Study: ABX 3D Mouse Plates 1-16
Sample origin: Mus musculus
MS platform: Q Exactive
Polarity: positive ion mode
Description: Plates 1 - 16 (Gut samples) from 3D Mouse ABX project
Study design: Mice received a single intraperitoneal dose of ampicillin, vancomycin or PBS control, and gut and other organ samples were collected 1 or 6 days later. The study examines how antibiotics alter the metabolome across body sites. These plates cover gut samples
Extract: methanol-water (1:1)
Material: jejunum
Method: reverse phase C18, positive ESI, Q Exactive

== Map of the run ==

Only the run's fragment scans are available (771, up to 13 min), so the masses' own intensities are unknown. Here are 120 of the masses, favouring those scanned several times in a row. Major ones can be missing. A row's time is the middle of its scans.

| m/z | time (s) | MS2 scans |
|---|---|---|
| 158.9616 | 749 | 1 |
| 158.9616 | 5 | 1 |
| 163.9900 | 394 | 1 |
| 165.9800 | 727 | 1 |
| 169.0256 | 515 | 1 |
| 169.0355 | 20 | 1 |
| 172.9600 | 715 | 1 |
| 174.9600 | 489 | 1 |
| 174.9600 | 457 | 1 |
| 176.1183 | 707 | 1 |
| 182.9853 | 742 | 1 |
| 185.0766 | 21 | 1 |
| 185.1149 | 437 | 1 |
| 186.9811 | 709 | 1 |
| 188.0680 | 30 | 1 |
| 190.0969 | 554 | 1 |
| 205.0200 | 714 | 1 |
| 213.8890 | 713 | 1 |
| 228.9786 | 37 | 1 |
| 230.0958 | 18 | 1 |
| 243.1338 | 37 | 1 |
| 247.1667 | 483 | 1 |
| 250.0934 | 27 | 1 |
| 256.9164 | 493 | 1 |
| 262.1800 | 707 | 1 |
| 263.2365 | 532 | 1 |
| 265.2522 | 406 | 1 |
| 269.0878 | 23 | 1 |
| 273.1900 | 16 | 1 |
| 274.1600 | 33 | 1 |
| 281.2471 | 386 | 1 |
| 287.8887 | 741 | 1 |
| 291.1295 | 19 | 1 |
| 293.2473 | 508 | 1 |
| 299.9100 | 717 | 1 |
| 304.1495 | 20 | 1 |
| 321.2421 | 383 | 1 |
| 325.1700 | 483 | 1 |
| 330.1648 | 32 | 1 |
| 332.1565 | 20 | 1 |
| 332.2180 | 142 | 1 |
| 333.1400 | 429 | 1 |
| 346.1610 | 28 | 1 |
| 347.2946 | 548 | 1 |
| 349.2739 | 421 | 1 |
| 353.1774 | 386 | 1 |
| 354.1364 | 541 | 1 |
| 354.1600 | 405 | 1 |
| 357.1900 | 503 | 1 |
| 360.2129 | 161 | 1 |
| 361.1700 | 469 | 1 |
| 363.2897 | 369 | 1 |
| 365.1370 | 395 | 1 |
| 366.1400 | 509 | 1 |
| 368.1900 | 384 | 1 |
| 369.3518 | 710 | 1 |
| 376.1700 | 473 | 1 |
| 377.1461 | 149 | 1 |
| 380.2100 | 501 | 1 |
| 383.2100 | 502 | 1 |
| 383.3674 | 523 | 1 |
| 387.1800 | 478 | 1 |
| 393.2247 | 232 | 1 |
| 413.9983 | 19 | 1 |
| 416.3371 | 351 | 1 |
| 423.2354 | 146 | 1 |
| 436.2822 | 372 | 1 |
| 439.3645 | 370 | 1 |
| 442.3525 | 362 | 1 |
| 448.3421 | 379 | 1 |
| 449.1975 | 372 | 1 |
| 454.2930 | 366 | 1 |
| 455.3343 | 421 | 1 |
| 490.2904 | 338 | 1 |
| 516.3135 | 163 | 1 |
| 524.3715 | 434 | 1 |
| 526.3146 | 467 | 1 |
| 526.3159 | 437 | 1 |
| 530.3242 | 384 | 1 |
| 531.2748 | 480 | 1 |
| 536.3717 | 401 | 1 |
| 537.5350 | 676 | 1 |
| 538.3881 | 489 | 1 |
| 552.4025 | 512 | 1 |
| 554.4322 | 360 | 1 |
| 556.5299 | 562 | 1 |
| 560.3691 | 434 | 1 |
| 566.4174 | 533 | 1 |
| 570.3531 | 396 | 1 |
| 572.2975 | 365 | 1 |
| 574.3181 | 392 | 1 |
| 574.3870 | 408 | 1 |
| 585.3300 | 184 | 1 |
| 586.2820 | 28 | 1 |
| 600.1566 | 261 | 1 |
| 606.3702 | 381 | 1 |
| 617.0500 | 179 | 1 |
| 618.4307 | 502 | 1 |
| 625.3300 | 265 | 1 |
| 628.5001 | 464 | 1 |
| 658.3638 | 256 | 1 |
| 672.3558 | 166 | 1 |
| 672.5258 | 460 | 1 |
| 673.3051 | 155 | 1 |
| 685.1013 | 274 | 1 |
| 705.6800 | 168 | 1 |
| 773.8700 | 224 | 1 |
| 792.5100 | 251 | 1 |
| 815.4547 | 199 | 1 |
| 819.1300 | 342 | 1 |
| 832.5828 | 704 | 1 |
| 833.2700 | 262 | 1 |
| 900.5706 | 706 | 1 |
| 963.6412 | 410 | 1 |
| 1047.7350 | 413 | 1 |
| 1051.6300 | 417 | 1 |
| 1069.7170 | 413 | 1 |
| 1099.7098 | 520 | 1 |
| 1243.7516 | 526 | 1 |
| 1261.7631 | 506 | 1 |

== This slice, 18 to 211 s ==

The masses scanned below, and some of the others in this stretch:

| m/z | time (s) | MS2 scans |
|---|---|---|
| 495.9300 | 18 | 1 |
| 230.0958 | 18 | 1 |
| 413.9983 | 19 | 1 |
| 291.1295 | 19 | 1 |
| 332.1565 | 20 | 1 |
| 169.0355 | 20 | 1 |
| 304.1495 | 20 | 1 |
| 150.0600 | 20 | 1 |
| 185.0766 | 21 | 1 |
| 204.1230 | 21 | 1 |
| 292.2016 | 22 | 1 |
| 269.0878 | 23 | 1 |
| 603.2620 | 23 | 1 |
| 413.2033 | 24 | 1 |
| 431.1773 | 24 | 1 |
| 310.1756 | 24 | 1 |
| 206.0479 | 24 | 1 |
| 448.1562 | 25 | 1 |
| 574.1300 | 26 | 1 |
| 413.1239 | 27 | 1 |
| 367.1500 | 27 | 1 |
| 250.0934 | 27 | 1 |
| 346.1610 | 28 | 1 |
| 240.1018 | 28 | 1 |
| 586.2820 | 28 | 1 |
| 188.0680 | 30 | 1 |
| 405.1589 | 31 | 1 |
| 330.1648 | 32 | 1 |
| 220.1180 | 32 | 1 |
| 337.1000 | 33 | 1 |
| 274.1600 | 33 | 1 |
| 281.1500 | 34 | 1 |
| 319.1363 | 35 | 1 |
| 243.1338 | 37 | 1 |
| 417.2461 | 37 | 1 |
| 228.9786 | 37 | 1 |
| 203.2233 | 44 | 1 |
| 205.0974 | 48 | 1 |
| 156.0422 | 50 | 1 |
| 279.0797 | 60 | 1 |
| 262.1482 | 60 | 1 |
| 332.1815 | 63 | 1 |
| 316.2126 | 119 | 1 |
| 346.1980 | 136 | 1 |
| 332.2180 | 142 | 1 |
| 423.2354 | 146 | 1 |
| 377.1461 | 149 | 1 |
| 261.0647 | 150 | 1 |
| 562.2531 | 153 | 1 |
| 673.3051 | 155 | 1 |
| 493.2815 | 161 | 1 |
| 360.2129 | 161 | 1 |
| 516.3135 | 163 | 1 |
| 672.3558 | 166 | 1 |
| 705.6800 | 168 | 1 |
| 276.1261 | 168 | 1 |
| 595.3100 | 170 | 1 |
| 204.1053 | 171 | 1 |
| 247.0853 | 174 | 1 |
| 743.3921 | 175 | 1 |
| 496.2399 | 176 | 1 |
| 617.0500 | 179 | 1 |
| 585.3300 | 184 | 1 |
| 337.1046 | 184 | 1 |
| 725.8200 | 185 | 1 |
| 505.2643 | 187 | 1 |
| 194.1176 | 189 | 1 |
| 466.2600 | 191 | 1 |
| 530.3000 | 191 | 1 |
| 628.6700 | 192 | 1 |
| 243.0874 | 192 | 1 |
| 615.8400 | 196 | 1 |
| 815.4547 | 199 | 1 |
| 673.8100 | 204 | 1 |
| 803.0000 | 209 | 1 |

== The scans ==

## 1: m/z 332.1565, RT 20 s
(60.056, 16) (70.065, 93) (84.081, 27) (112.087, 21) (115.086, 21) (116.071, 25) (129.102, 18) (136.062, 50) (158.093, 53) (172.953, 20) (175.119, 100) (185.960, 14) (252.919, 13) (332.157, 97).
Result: Likely formula C12H21N5O6 ([M+H]+, ion C12H22N5O6+). (p = 0.93).
Annotated peaks:
  332.157: precursor
  175.119: C6H15N4O2+
  158.093: C6H12N3O2+
  136.062: C5H6N5+
  129.102: C6H13N2O+
  116.071: C5H10NO2+
  115.086: C5H11N2O+
  112.087: C5H10N3+
  84.081: C5H10N+
  70.065: C4H8N+

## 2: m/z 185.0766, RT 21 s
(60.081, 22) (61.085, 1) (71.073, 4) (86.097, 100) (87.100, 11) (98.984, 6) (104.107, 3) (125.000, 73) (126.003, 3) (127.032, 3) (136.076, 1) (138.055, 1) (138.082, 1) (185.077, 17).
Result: Best structure, with high confidence: Phosphocholine, C[N+](C)(C)CCOP(=O)([O-])O (C5H15NO4P, [M]+). The selected precursor is its M+1 isotope peak. (p = 0.90)

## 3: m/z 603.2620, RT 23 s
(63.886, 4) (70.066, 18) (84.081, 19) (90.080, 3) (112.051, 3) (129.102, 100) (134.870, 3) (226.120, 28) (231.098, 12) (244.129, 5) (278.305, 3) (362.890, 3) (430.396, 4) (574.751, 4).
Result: Likely formula C24H38N6O12 ([M+H]+, ion C24H39N6O12+). (p = 0.98).
Annotated peaks:
  244.129: C10H18N3O4+
  231.098: C9H15N2O5+
  226.120: C12H18O4+•
  129.102: C6H13N2O+
  84.081: C5H10N+
  70.066: C4H8N+
Possible structures for C24H38N6O12 [M+H]+ (probability):
  NCCCCC(NC(=O)C(N)CC(=O)O)C(=O)NC(CCC(=O)O)C(=O)N1CCCC1C(=O)NC(CC(=O)O)C(=O)O (in silico) 10%
  other 90%

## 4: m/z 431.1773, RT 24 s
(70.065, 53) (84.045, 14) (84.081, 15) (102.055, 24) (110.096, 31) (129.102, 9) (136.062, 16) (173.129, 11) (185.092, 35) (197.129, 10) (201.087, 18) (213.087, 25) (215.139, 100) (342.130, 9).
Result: Likely formula C17H26N4O9 ([M+H]+, ion C17H27N4O9+). (p = 0.98).
Annotated peaks:
  342.130: C14H20N3O7+ loss of C3H7NO2
  215.139: C10H19N2O3+
  213.087: C9H13N2O4+
  201.087: C8H13N2O4+
  197.129: C10H17N2O2+
  185.092: C8H13N2O3+
  173.129: C8H17N2O2+
  129.102: C6H13N2O+
  110.096: C7H12N+
  102.055: C4H8NO2+
  84.081: C5H10N+
  84.045: C4H6NO+
  70.065: C4H8N+
Possible structures for C17H26N4O9 [M+H]+ (probability):
  CC(NC(=O)C(CCC(=O)O)NC(=O)C1CCCN1C(=O)C(N)CC(=O)O)C(=O)O (in silico) 15%
  CC(NC(=O)C(CCC(=O)O)NC(=O)C(CC(=O)O)NC(=O)C1CCCN1)C(=O)O (in silico) 4%
  Cortagen, CC(N)C(=O)NC(CCC(=O)O)C(=O)NC(CC(=O)O)C(=O)N1CCCC1C(=O)O 4%
  other 77%

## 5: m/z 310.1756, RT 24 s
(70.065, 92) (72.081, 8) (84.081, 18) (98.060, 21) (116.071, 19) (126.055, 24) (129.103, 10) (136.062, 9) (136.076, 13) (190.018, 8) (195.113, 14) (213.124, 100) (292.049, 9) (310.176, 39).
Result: [M+H]+ of C15H23N3O4; probably Pro-Pro-Pro, O=C(O)C1CCCN1C(=O)C1CCCN1C(=O)C1CCCN1 or a near isomer. (p = 0.76).
Annotated peaks:
  310.176: precursor
  213.124: C10H17N2O3+ loss of C5H7NO
  195.113: C10H15N2O2+
  136.076: C8H10NO+
  129.103: C6H13N2O+
  126.055: C6H8NO2+
  116.071: C5H10NO2+
  98.060: C5H8NO+
  84.081: C5H10N+
  72.081: C4H10N+
  70.065: C4H8N+

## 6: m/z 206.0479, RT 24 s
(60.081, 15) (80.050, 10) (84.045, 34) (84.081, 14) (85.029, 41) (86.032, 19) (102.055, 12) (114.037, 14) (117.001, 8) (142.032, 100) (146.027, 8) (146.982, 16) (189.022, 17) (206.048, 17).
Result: The ion is C7H12NO4S+. (p = 0.99). Class: Carboxylic acids and derivatives.
Annotated peaks:
  206.048: precursor
  189.022: C7H9O4S+ loss of NH3
  146.027: C5H8NO2S+ loss of C2H4O2
  142.032: C6H8NOS+ loss of CH2O2 + H2O
  117.001: C4H5O2S+ loss of C3H7NO2
  114.037: C5H8NS+ loss of C2H4O4
  102.055: C4H8NO2+
  85.029: C4H5O2+
  84.081: C5H10N+
  84.045: C4H6NO+
  80.050: C5H6N+
  60.081: C3H10N+
Possible structures for C7H11NO4S [M+H]+ (probability):
  4-[[(1R)-1-carboxy-2-sulfanylethyl]amino]but-2-enoic acid, O=C(O)C=CCNC(CS)C(=O)O 19%
  O=C(O)CCC1NC(C(=O)O)CS1 (in silico) 8%
  4-[(2R)-2-amino-2-carboxyethyl]sulfanylbut-2-enoic acid, NC(CSCC=CC(=O)O)C(=O)O 4%
  NC(CSC1COC(=O)C1)C(=O)O (in silico) 3%
  other 66%

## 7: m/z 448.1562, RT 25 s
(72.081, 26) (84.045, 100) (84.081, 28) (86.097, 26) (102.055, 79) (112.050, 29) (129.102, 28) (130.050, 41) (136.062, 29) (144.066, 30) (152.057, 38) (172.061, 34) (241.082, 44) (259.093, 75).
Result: Likely formula C17H25N3O11 ([M+H]+, ion C17H26N3O11+). (p = 0.96).
Annotated peaks:
  259.093: C10H15N2O6+
  241.082: C10H13N2O5+
  172.061: C7H10NO4+
  144.066: C6H10NO3+
  130.050: C5H8NO3+
  129.102: C6H13N2O+
  112.050: C4H6N3O+
  102.055: C4H8NO2+
  86.097: C5H12N+
  84.081: C5H10N+
  84.045: C4H6NO+
  72.081: C4H10N+
Possible structures for C17H25N3O11 [M+H]+ (probability):
  CC(=O)NC(CCC(=O)O)C(=O)NC(CCC(=O)O)C(=O)NC(CCC(=O)O)C(=O)O (in silico) 20%
  other 80%

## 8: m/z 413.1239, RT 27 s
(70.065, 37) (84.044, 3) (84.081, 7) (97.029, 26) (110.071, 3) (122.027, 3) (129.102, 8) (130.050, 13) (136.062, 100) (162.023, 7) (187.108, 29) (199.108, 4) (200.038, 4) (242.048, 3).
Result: Likely formula C15H20N6O6S ([M+H]+, ion C15H21N6O6S+). (p = 0.90).
Annotated peaks:
  187.108: C8H15N2O3+
  162.023: C5H8NO3S+
  136.062: C5H6N5+
  130.050: C5H8NO3+
  129.102: C6H13N2O+
  97.029: C5H5O2+
  84.081: C5H10N+
  70.065: C4H8N+
Possible structures for C15H20N6O6S [M+H]+ (probability):
  CC(=O)NC(CSCC1OC(n2cnc3c(N)ncnc32)C(O)C1O)C(=O)O (in silico) 21%
  other 79%

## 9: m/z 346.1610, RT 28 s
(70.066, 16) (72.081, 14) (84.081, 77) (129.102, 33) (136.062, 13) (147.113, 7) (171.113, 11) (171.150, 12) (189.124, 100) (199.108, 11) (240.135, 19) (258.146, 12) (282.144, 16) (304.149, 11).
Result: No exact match. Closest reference: N5-Acetyl-N2-gamma-L-glutamyl-L-ornithine, CC(=O)NCCCC(NC(=O)CCC(N)C(=O)O)C(=O)O ([M+H]+ 304.1503), shifted by +42.0106 (+C2H2O). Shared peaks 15, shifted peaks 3. So [M+H]+ of C14H23N3O7. The formula is firmer than the structure.
Annotated peaks:
  282.144: C13H20N3O4+ loss of CH2O2 + H2O
  258.146: C11H20N3O4+ loss of C3H4O3
  240.135: C11H18N3O3+
  199.108: C9H15N2O3+
  189.124: C8H17N2O3+
  171.113: C8H15N2O2+
  147.113: C6H15N2O2+
  129.102: C6H13N2O+
  84.081: C5H10N+
  70.066: C4H8N+

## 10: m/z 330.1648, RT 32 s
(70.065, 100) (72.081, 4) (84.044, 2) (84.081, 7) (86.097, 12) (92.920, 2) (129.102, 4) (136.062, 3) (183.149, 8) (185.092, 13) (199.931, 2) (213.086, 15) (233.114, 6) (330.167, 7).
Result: Likely formula C14H23N3O6 ([M+H]+, ion C14H24N3O6+). (p = 0.99).
Annotated peaks:
  330.167: precursor
  233.114: C9H17N2O5+ loss of C5H7NO
  213.086: C9H13N2O4+
  185.092: C8H13N2O3+
  183.149: C10H19N2O+
  86.097: C5H12N+
  84.081: C5H10N+
  70.065: C4H8N+
Possible structures for C14H23N3O6 [M+H]+ (probability):
  Pro-Asp-Val, CC(C)C(NC(=O)C(CC(=O)O)NC(=O)C1CCCN1)C(=O)O 48%
  other 52%

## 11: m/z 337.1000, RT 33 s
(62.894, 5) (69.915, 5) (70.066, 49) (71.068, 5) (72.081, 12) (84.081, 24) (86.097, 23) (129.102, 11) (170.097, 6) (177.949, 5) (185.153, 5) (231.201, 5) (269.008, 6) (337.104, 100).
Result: By mass alone: 170.097 C12H12N+, 129.102 C6H13N2O+, 86.097 C5H12N+, 84.081 C5H10N+, 72.081 C4H10N+, 70.066 C4H8N+. Formula candidates: C19H17N2O2S+ 0.45; C13H18N2NaO7+ 0.12.

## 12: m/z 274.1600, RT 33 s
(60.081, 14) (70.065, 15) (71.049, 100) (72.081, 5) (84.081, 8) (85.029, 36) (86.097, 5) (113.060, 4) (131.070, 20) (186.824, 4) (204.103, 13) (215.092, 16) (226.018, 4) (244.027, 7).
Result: By mass alone: 85.029 C4H5O2+, 84.081 C5H10N+, 71.049 C4H7O+, 70.065 C4H8N+, 60.081 C3H10N+.

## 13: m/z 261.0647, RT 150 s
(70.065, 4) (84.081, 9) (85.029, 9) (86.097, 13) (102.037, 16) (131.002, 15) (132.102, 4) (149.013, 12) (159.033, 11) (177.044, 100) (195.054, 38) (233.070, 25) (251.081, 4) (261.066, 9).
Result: Neutral losses: CO to 233.070. By mass alone: 86.097 C5H12N+, 85.029 C4H5O2+, 84.081 C5H10N+. Formula candidates: C8H13N4O4S+ 0.17.

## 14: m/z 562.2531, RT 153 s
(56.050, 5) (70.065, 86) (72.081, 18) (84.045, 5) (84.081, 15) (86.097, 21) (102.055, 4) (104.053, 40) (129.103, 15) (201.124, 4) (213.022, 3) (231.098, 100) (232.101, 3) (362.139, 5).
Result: Likely formula C23H39N5O9S ([M+H]+, ion C23H40N5O9S+). (p = 0.99). Class: Polypeptides.
Annotated peaks:
  362.139: C14H24N3O6S+
  231.098: C9H15N2O5+
  201.124: C9H17N2O3+
  129.103: C6H13N2O+
  104.053: C4H10NS+
  86.097: C5H12N+
  84.081: C5H10N+
  84.045: C4H6NO+
  72.081: C4H10N+
  70.065: C4H8N+
  56.050: C3H6N+

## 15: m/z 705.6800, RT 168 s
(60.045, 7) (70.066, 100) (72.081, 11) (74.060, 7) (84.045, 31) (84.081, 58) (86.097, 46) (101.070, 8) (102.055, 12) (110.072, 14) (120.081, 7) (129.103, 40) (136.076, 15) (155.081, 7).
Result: By mass alone: 136.076 C8H10NO+, 129.103 C6H13N2O+, 120.081 C8H10N+, 102.055 C4H8NO2+, 101.070 C4H9N2O+, 86.097 C5H12N+, 84.081 C5H10N+, 84.045 C4H6NO+, 74.060 C3H8NO+, 72.081 C4H10N+, 70.066 C4H8N+, 60.045 C2H6NO+.

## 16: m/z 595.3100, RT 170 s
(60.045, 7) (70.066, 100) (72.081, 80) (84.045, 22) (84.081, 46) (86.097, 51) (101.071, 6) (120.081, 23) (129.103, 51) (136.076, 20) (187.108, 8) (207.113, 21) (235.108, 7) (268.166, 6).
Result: Likely formula C27H42N6O9 ([M+H]+, ion C27H43N6O9+). (p = 0.92). Class: Polypeptides.
Annotated peaks:
  268.166: C13H22N3O3+
  235.108: C12H15N2O3+
  207.113: C11H15N2O2+
  187.108: C8H15N2O3+
  136.076: C8H10NO+
  129.103: C6H13N2O+
  120.081: C8H10N+
  101.071: C4H9N2O+
  86.097: C5H12N+
  84.081: C5H10N+
  84.045: C4H6NO+
  72.081: C4H10N+
  70.066: C4H8N+
  60.045: C2H6NO+

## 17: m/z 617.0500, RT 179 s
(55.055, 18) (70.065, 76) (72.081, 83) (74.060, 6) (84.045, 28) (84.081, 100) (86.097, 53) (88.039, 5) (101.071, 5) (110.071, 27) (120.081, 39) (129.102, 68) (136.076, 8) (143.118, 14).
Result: By mass alone: 143.118 C7H15N2O+, 136.076 C8H10NO+, 129.102 C6H13N2O+, 120.081 C8H10N+, 110.071 C5H8N3+, 101.071 C4H9N2O+, 88.039 C3H6NO2+, 86.097 C5H12N+, 84.081 C5H10N+, 84.045 C4H6NO+, 74.060 C3H8NO+, 72.081 C4H10N+, 70.065 C4H8N+, 55.055 C4H7+.

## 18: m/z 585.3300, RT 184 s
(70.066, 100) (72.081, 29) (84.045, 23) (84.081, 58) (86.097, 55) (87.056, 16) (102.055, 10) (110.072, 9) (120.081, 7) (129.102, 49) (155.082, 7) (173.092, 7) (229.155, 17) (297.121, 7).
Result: By mass alone: 173.092 C7H13N2O3+, 155.082 C7H11N2O2+, 129.102 C6H13N2O+, 120.081 C8H10N+, 102.055 C4H8NO2+, 87.056 C3H7N2O+, 86.097 C5H12N+, 84.081 C5H10N+, 84.045 C4H6NO+, 72.081 C4H10N+, 70.066 C4H8N+.

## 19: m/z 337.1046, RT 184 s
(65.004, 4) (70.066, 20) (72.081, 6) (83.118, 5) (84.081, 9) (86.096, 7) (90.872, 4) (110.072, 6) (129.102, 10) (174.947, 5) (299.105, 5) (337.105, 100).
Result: By mass alone: 129.102 C6H13N2O+, 86.096 C5H12N+, 84.081 C5H10N+, 72.081 C4H10N+, 70.066 C4H8N+. Formula candidates: C16H13N6O3+ 0.12.

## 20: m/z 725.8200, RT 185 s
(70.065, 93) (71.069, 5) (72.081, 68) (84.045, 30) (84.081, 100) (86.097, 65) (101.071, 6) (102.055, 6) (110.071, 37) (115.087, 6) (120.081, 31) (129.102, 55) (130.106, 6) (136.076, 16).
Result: By mass alone: 136.076 C8H10NO+, 129.102 C6H13N2O+, 120.081 C8H10N+, 115.087 C5H11N2O+, 110.071 C5H8N3+, 102.055 C4H8NO2+, 101.071 C4H9N2O+, 86.097 C5H12N+, 84.081 C5H10N+, 84.045 C4H6NO+, 72.081 C4H10N+, 70.065 C4H8N+.

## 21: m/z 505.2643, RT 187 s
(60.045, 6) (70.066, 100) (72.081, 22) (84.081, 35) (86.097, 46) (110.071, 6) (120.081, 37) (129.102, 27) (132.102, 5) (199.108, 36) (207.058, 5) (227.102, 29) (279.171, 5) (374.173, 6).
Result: Likely formula C25H36N4O7 ([M+H]+, ion C25H37N4O7+). (p = 0.95).
Annotated peaks:
  279.171: C15H23N2O3+
  227.102: C10H15N2O4+
  199.108: C9H15N2O3+
  132.102: C6H14NO2+
  129.102: C6H13N2O+
  120.081: C8H10N+
  110.071: C5H8N3+
  86.097: C5H12N+
  84.081: C5H10N+
  72.081: C4H10N+
  70.066: C4H8N+
  60.045: C2H6NO+
Possible structures for C25H36N4O7 [M+H]+ (probability):
  CCC(C)C(N)C(=O)NC(Cc1ccccc1)C(=O)NC(CCC(=O)O)C(=O)N1CCCC1C(=O)O (in silico) 19%
  other 81%

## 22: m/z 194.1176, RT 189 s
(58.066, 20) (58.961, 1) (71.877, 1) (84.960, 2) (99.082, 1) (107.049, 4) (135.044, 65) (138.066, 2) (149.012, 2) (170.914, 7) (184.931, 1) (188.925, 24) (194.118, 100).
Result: [M]+ of C11H16NO2; a weak lead is (4-carboxyphenyl)methyl-trimethylazanium, C[N+](C)(C)Cc1ccc(C(=O)O)cc1 or something close to it. (p = 0.52). Class: Benzene and substituted derivatives.
Annotated peaks:
  194.118: precursor
  135.044: C8H7O2+ loss of C3H9N
  107.049: C7H7O+ loss of C4H9NO
  58.066: C3H8N+
Possible structures for C11H16NO2 [M]+ (probability):
  (4-carboxyphenyl)methyl-trimethylazanium, C[N+](C)(C)Cc1ccc(C(=O)O)cc1 43%
  (3-carboxyphenyl)methyl-trimethylazanium, C[N+](C)(C)Cc1cccc(C(=O)O)c1 3%
  other 54%

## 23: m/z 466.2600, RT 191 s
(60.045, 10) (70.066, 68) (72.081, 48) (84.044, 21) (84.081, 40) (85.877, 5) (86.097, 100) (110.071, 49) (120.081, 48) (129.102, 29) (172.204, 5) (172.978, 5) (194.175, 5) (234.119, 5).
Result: Tentative composition C25H40NO5S+. A better scan would help confirm this. (p = 0.59).
Annotated peaks:
  120.081: C8H10N+
  86.097: C5H12N+
  84.081: C5H10N+
  84.044: C4H6NO+
  72.081: C4H10N+
  70.066: C4H8N+
  60.045: C2H6NO+

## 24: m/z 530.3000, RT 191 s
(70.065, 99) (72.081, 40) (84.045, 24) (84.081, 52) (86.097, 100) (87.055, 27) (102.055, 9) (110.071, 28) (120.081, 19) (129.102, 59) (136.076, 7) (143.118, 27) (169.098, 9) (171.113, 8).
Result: Tentative composition C27H40N5O6+. A better scan would help confirm this. (p = 0.55).
Annotated peaks:
  171.113: C8H15N2O2+
  169.098: C8H13N2O2+
  143.118: C7H15N2O+
  136.076: C8H10NO+
  129.102: C6H13N2O+
  120.081: C8H10N+
  110.071: C5H8N3+
  102.055: C4H8NO2+
  87.055: C3H7N2O+
  86.097: C5H12N+
  84.081: C5H10N+
  84.045: C4H6NO+
  72.081: C4H10N+
  70.065: C4H8N+

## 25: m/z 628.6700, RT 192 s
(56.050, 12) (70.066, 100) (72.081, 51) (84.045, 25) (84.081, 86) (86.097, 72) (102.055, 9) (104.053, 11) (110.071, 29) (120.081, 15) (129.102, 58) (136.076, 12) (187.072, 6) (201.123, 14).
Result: By mass alone: 136.076 C8H10NO+, 129.102 C6H13N2O+, 120.081 C8H10N+, 110.071 C5H8N3+, 102.055 C4H8NO2+, 86.097 C5H12N+, 84.081 C5H10N+, 84.045 C4H6NO+, 72.081 C4H10N+, 70.066 C4H8N+, 56.050 C3H6N+.

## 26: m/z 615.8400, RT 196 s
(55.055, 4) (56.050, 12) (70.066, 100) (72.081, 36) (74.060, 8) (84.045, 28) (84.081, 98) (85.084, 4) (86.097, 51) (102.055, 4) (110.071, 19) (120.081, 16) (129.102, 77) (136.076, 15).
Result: By mass alone: 136.076 C8H10NO+, 129.102 C6H13N2O+, 120.081 C8H10N+, 110.071 C5H8N3+, 86.097 C5H12N+, 84.081 C5H10N+, 84.045 C4H6NO+, 74.060 C3H8NO+, 72.081 C4H10N+, 70.066 C4H8N+, 56.050 C3H6N+.

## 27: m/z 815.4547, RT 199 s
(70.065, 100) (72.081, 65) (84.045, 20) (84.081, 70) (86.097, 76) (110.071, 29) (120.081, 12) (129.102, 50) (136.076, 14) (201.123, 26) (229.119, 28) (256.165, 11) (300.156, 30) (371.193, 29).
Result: By mass alone: 136.076 C8H10NO+, 129.102 C6H13N2O+, 120.081 C8H10N+, 110.071 C5H8N3+, 86.097 C5H12N+, 84.081 C5H10N+, 84.045 C4H6NO+, 72.081 C4H10N+, 70.065 C4H8N+.

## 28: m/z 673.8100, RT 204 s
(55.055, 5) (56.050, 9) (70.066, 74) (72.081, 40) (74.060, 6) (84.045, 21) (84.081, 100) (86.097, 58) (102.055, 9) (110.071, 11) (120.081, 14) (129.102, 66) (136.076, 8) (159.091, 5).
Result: By mass alone: 159.091 C10H11N2+, 136.076 C8H10NO+, 129.102 C6H13N2O+, 120.081 C8H10N+, 110.071 C5H8N3+, 102.055 C4H8NO2+, 86.097 C5H12N+, 84.081 C5H10N+, 84.045 C4H6NO+, 74.060 C3H8NO+, 72.081 C4H10N+, 70.066 C4H8N+, 56.050 C3H6N+, 55.055 C4H7+.

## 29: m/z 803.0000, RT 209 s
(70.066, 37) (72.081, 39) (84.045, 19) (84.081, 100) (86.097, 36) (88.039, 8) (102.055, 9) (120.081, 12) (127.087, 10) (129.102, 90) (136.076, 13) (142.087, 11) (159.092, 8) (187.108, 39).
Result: By mass alone: 159.092 C10H11N2+, 142.087 C7H12NO2+, 136.076 C8H10NO+, 129.102 C6H13N2O+, 127.087 C6H11N2O+, 120.081 C8H10N+, 102.055 C4H8NO2+, 88.039 C3H6NO2+, 86.097 C5H12N+, 84.081 C5H10N+, 84.045 C4H6NO+, 72.081 C4H10N+, 70.066 C4H8N+.

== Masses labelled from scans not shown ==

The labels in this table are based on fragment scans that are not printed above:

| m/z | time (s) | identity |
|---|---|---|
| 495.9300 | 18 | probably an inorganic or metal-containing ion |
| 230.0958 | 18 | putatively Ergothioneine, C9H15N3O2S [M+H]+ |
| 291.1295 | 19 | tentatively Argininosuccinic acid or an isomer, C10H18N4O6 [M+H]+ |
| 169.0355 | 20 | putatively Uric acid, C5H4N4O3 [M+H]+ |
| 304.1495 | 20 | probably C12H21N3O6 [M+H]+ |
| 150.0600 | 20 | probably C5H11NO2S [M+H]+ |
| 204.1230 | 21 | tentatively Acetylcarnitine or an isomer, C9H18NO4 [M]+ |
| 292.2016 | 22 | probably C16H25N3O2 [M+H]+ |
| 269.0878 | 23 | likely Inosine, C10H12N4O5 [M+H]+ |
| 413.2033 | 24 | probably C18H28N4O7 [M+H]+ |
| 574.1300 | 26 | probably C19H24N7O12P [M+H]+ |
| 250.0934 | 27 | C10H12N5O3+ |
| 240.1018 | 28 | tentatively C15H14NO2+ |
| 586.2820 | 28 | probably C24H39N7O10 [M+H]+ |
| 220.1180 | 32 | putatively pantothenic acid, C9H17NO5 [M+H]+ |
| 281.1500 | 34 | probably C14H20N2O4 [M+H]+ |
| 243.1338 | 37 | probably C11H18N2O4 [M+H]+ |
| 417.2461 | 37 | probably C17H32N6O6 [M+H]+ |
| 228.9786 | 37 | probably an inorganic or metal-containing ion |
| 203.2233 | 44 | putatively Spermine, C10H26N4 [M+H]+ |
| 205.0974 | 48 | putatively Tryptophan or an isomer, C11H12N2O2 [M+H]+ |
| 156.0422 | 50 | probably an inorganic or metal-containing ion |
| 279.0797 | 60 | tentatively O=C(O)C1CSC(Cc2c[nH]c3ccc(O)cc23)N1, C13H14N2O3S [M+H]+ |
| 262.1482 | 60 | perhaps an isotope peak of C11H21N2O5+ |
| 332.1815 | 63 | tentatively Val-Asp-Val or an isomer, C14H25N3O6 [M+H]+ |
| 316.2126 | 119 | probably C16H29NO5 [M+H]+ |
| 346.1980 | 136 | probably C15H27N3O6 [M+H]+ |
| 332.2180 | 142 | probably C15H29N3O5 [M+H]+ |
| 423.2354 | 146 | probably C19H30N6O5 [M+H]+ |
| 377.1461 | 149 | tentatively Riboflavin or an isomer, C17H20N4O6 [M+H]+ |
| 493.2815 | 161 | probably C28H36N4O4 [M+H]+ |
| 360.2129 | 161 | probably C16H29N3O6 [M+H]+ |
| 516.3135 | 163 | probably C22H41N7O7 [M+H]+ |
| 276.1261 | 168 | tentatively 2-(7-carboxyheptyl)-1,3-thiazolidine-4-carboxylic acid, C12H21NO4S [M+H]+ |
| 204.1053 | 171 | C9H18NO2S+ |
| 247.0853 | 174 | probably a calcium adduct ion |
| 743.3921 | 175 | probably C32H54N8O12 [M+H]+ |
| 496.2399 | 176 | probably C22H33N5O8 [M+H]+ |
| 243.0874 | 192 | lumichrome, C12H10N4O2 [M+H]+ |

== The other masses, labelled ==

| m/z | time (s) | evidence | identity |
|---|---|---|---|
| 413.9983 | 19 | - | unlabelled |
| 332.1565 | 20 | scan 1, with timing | probably C12H21N5O6 [M+H]+, though it may just be [M+Na]+ of the molecule that gives 310.1756 (likely Pro-Pro-Pro or an isomer) |
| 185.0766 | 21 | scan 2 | perhaps an isotope peak of C5H15NO4P+ |
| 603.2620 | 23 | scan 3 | probably C24H38N6O12 [M+H]+ |
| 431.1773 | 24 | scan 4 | probably C17H26N4O9 [M+H]+ |
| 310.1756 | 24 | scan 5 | likely Pro-Pro-Pro or an isomer, C15H23N3O4 [M+H]+ |
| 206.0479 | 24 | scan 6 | C7H12NO4S+ |
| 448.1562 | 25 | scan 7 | probably C17H25N3O11 [M+H]+ |
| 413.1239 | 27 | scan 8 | probably C15H20N6O6S [M+H]+ |
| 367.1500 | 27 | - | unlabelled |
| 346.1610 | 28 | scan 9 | probably C14H23N3O7 [M+H]+ |
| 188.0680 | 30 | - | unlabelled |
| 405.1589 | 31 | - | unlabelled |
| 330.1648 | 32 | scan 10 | probably C14H23N3O6 [M+H]+ |
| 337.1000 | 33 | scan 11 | unlabelled |
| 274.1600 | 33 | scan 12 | unlabelled |
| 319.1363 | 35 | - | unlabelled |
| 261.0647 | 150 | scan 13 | unlabelled |
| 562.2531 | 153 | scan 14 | probably C23H39N5O9S [M+H]+ |
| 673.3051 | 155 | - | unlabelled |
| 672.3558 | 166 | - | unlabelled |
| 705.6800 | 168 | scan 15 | unlabelled |
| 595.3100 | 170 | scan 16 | probably C27H42N6O9 [M+H]+ |
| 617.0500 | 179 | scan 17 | unlabelled |
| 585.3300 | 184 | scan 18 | unlabelled |
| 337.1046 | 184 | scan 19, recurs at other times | unlabelled (perhaps background, or a peak's tail) |
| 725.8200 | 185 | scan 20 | unlabelled |
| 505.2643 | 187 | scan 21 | probably C25H36N4O7 [M+H]+ |
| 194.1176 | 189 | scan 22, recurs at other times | tentatively (4-carboxyphenyl)methyl-trimethylazanium or an isomer, C11H16NO2 [M]+, usually a lab contaminant (perhaps background, or a peak's tail) |
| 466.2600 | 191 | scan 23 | tentatively C25H40NO5S+ |
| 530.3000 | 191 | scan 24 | tentatively C27H40N5O6+ |
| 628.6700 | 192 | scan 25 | unlabelled |
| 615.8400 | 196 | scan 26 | unlabelled |
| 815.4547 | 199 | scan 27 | unlabelled |
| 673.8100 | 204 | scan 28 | unlabelled |
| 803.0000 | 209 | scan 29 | unlabelled |